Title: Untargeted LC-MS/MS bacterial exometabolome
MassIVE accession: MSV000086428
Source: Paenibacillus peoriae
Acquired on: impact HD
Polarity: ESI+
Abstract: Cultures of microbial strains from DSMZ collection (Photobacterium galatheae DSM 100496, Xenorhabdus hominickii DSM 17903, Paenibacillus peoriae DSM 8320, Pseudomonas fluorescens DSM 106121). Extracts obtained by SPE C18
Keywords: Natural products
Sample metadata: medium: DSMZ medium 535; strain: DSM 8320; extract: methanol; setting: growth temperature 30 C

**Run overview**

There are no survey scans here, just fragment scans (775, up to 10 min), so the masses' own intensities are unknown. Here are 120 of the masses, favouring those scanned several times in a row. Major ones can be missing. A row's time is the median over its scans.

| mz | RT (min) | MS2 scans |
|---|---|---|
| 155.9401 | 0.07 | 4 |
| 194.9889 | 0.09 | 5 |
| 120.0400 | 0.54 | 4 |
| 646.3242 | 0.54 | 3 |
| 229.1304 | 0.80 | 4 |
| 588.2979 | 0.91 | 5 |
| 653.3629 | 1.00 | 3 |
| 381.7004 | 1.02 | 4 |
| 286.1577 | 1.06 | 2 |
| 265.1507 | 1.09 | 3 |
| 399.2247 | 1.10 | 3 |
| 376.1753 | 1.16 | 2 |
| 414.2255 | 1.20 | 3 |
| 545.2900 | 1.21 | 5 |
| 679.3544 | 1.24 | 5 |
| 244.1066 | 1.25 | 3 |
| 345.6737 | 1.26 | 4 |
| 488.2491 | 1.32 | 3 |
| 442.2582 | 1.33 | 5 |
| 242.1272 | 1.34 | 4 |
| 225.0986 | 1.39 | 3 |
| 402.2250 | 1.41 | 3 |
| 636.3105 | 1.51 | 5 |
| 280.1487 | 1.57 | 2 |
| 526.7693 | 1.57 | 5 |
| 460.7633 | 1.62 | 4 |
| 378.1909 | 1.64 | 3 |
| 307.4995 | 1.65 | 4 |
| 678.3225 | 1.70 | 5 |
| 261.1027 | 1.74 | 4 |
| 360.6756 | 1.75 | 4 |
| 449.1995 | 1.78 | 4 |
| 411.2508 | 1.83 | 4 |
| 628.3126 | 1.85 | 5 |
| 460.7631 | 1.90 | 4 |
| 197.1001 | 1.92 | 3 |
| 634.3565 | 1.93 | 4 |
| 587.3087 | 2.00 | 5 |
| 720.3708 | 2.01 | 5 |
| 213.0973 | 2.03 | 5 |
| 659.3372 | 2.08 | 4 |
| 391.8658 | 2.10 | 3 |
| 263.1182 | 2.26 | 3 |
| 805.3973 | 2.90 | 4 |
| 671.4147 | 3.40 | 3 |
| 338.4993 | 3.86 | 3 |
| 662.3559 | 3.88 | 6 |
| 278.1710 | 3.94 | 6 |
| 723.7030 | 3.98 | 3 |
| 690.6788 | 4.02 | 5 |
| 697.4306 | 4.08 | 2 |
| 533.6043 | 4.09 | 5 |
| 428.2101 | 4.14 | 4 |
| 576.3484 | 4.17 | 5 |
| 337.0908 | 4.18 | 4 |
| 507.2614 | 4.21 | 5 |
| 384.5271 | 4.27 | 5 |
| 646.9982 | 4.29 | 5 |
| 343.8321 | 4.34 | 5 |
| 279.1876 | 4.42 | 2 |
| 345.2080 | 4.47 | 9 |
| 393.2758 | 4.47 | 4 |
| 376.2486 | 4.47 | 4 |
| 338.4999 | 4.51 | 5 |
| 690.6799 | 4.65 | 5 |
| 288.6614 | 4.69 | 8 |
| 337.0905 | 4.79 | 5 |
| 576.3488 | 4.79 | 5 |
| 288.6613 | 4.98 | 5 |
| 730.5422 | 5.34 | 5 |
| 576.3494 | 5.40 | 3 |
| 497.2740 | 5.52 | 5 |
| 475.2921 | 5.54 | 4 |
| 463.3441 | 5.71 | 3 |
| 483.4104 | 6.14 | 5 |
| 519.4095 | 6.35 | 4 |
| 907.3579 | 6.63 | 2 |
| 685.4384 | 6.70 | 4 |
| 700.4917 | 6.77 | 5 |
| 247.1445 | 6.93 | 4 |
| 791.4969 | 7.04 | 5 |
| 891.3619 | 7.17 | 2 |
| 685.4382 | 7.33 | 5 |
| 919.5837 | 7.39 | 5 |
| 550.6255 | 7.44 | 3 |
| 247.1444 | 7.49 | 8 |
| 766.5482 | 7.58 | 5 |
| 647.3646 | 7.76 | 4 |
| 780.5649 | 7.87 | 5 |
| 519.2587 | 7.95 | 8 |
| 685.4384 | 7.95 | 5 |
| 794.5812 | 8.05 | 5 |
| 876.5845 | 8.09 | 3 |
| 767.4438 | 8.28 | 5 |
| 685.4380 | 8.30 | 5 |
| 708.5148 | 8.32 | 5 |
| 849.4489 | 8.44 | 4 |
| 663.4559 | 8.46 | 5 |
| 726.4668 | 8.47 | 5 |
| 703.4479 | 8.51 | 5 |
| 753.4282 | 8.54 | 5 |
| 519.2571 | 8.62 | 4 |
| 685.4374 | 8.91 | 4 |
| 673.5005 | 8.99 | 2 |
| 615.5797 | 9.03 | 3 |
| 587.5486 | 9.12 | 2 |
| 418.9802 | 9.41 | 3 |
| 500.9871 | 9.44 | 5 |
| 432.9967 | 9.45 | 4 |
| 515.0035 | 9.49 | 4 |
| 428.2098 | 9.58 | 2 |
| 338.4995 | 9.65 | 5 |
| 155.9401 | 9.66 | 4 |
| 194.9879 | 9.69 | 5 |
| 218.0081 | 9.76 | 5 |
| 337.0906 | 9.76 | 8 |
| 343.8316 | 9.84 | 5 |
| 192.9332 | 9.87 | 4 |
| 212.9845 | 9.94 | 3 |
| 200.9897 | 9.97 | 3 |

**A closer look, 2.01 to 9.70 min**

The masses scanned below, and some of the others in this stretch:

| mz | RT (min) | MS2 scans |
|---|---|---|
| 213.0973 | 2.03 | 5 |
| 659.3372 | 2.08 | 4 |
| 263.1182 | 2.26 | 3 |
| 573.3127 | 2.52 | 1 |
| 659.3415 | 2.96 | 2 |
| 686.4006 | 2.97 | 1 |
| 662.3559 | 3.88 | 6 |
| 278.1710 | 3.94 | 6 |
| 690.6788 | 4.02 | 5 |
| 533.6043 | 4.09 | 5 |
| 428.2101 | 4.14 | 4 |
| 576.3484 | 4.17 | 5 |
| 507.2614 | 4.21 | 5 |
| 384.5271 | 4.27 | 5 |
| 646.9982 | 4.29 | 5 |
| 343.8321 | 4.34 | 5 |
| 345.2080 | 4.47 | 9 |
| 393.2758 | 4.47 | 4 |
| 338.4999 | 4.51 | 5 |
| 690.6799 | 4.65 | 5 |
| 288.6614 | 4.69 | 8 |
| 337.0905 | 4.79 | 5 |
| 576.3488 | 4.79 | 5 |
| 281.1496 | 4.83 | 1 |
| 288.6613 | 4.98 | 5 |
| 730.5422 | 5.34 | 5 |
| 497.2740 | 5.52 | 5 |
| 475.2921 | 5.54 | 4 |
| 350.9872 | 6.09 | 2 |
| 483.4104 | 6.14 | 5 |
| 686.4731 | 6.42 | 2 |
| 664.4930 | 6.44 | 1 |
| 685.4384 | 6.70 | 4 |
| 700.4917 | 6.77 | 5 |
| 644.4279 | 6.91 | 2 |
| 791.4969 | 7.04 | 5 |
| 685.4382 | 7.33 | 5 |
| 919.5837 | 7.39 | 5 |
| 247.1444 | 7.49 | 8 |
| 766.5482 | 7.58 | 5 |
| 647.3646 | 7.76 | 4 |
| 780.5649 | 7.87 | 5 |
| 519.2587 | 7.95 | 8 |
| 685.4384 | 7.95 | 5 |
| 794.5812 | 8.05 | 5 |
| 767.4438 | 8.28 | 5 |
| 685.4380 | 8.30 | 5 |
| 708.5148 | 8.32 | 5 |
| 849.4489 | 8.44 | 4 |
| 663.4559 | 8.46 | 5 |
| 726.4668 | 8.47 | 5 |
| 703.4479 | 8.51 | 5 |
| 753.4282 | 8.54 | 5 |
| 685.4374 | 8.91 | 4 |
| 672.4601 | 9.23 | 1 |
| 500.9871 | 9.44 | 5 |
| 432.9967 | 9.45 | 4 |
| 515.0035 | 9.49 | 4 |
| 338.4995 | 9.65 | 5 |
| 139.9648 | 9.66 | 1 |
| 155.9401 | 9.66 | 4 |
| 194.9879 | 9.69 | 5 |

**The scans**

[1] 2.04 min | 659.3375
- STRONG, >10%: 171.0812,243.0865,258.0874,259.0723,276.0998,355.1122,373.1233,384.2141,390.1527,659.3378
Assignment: Tentative formulas, best first: C31H51N2O13+ 0.15. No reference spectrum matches.

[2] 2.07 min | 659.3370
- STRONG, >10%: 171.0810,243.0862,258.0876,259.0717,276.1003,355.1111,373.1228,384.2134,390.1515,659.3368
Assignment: Tentative formulas, best first: C31H51N2O13+ 0.34. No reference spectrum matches.

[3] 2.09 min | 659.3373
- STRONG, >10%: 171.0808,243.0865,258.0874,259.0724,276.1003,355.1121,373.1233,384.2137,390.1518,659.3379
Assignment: Tentative formulas, best first: C31H51N2O13+ 0.33. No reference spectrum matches.

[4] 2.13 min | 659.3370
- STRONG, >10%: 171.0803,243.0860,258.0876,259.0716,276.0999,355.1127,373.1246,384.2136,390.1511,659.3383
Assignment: Tentative formulas, best first: C31H51N2O13+ 0.09. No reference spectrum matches.

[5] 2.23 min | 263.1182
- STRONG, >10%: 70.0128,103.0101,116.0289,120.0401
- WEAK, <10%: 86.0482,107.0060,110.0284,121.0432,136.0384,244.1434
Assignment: Tentative formulas, best first: C9H19N4O3S+ 0.14. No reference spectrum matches.

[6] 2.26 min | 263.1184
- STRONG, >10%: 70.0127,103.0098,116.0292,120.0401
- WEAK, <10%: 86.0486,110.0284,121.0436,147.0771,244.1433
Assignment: Tentative formulas, best first: C9H19N4O3S+ 0.19. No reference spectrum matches.

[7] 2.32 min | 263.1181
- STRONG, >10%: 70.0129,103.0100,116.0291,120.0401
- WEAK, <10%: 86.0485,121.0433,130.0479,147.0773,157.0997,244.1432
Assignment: Tentative formulas, best first: C9H19N4O3S+ 0.30. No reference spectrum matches.

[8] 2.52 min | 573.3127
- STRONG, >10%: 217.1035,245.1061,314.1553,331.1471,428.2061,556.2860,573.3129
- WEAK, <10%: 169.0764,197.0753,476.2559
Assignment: Mass differences fit NH3 to 556.2860. Tentative formulas, best first: C30H45N4O5S+ 0.35. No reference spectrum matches.

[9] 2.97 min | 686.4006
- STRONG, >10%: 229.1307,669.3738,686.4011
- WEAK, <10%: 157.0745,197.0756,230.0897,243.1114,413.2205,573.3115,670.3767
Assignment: Mass differences fit NH3 to 669.3738. Tentative formulas, best first: C37H56N3O9+ 0.15. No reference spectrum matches.

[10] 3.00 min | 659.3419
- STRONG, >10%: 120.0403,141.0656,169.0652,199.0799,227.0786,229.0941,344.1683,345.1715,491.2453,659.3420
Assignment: Tentative formulas, best first: C31H51N2O13+ 0.58. Assuming C31H51N2O13+: fragments: 344.1683 C16H26NO7+, 199.0799 C6H15O7+, 169.0652 C12H9O+, 141.0656 C6H9N2O2+. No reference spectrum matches.

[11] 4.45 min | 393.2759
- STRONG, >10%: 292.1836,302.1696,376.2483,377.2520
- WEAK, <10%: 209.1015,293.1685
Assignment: Mass differences fit NH3 to 376.2483. Tentative formulas, best first: C22H37N2O4+ 0.77. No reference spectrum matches.

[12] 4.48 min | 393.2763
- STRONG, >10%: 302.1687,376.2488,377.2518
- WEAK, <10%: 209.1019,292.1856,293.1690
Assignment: Mass differences fit NH3 to 376.2488. Tentative formulas, best first: C20H38N2NaO4+ 0.96. The first would be C20H38N2O4 as [M+Na]+. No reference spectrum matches.

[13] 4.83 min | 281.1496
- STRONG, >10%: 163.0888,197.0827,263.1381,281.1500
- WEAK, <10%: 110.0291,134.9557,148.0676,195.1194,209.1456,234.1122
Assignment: Mass differences fit H2O to 263.1381. Tentative formulas, best first: C14H21N2O4+ 0.66. The first would be C14H20N2O4 as [M+H]+. Assuming C14H21N2O4+: assigned ions: 263.1381 C14H19N2O3+, 234.1122 C13H16NO3+. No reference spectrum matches.

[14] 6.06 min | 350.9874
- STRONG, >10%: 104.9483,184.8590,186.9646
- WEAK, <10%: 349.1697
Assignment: Likely inorganic or metal-containing ion.

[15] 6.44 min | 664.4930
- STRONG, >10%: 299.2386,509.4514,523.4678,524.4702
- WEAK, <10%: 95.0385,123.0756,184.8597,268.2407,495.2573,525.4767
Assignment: phosphatidylethanolamine; PE 30:0; C35H70NO8P; [M+H]+. Sum composition; the individual chains are not resolved.

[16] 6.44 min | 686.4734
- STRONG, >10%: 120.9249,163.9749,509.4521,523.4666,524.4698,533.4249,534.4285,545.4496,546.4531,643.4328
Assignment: Elutes with scan 15, and the two masses fit one molecule, C35H70NO8P, as [M+H]+ there and [M+Na]+ here. So this ion is probably C35H70NNaO8P+.

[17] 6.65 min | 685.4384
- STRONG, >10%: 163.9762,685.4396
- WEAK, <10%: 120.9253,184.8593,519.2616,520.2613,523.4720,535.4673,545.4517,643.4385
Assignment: Best ion formula, uncertain: C42H63NaO4P+. Another ion of the same compound would help confirm this.

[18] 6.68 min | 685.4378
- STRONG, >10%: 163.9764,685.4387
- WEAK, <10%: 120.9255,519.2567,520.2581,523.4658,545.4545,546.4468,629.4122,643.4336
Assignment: Composition C42H63NaO4P+; not identified further. Another ion of the same compound would help confirm this.

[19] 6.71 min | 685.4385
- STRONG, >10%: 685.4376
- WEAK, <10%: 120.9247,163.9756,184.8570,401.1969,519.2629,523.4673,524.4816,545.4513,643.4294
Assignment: Mass differences fit C2H2O to 643.4294. Best ion formula, uncertain: C42H63NaO4P+. Another ion of the same compound would help confirm this.

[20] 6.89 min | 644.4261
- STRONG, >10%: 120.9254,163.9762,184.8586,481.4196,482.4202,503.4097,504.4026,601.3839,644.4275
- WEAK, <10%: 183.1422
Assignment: Composition C32H64NNaO8P+; not identified further.

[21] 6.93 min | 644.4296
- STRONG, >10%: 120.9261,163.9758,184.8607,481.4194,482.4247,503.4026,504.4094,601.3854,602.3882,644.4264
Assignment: Composition C32H64NNaO8P+; not identified further. Class: Glycerophospholipids.

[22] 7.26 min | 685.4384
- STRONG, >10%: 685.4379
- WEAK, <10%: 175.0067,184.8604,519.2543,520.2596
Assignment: Best ion formula, uncertain: C42H63NaO4P+. Another ion of the same compound would help confirm this.

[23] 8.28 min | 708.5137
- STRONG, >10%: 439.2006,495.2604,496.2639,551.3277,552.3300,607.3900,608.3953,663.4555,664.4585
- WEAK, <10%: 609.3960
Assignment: Mass differences fit C2H7N to 663.4555. Tentative formulas, best first: C37H76NO7P2+ 0.10. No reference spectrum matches.

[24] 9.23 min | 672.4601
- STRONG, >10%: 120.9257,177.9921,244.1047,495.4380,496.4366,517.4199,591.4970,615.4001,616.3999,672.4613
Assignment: Fragment formulas: 616.3999 C30H60NNaO8P+, 615.4001 C31H61NaO8P+. Best ion formula, uncertain: C34H68NNaO8P+. Class: Glycerophospholipids.
Structure candidates for C34H68NO8P [M+Na]+, most likely first: CCCCCCCCCCCCCC(=O)OCC(COP(=O)(O)OCCNC)OC(=O)CCCCCCCCCCCCC (0.15) | other (0.85)

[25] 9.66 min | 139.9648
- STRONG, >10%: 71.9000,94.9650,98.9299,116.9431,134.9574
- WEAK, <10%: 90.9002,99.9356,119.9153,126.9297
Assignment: Likely inorganic or metal-containing ion.

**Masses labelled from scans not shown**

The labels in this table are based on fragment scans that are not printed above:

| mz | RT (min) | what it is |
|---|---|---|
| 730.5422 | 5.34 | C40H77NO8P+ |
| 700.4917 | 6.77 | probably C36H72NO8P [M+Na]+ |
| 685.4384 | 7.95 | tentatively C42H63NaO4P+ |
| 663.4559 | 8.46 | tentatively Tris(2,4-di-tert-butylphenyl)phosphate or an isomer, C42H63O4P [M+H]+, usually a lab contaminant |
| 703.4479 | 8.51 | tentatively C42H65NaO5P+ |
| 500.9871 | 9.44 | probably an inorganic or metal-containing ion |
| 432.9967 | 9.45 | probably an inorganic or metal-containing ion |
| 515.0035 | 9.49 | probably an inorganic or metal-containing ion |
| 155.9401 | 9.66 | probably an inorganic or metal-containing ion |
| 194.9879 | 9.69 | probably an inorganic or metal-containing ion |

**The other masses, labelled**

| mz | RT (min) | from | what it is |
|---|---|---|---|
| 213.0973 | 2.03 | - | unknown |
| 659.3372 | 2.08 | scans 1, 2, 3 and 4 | unknown |
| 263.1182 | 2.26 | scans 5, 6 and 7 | unknown |
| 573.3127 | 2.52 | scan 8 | unknown |
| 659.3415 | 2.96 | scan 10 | unknown |
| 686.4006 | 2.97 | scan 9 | unknown |
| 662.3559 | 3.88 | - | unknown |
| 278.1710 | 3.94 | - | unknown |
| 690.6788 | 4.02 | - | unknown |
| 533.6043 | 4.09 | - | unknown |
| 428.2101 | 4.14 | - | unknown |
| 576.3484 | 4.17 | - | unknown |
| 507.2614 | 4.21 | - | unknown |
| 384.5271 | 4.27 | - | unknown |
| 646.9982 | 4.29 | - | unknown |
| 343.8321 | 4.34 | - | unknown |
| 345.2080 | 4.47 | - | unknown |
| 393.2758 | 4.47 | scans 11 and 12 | unknown |
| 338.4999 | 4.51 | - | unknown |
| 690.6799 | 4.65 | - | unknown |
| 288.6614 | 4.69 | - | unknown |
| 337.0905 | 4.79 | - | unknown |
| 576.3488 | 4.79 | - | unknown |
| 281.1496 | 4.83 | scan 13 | unknown |
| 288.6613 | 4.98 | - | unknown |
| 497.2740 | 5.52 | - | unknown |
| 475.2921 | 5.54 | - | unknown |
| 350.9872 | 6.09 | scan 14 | probably an inorganic or metal-containing ion |
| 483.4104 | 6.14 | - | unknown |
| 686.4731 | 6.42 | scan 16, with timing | probably [M+Na]+ of the molecule that gives 664.4930 (PE 30:0) |
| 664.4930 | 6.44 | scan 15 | PE 30:0, C35H70NO8P [M+H]+ |
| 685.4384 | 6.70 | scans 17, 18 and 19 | tentatively C42H63NaO4P+ |
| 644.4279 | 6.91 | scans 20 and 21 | probably C32H64NNaO8P+ |
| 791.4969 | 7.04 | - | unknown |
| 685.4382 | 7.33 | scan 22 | tentatively C42H63NaO4P+ |
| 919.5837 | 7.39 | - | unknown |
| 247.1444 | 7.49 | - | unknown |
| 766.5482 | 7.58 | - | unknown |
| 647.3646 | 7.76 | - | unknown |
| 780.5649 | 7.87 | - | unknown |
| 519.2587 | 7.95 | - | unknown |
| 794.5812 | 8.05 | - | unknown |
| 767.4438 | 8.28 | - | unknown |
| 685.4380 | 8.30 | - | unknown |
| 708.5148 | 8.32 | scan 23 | unknown |
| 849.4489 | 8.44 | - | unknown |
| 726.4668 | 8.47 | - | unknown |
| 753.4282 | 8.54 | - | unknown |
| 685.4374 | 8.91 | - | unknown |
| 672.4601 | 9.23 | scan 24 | tentatively C34H68NNaO8P+ |
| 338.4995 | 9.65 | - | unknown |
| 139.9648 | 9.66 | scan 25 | probably an inorganic or metal-containing ion |

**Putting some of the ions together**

- At 6.44 min, 2 masses probably come from one molecule, PE 30:0 (C35H70NO8P): 664.4930 [M+H]+ and 686.4731 [M+Na]+.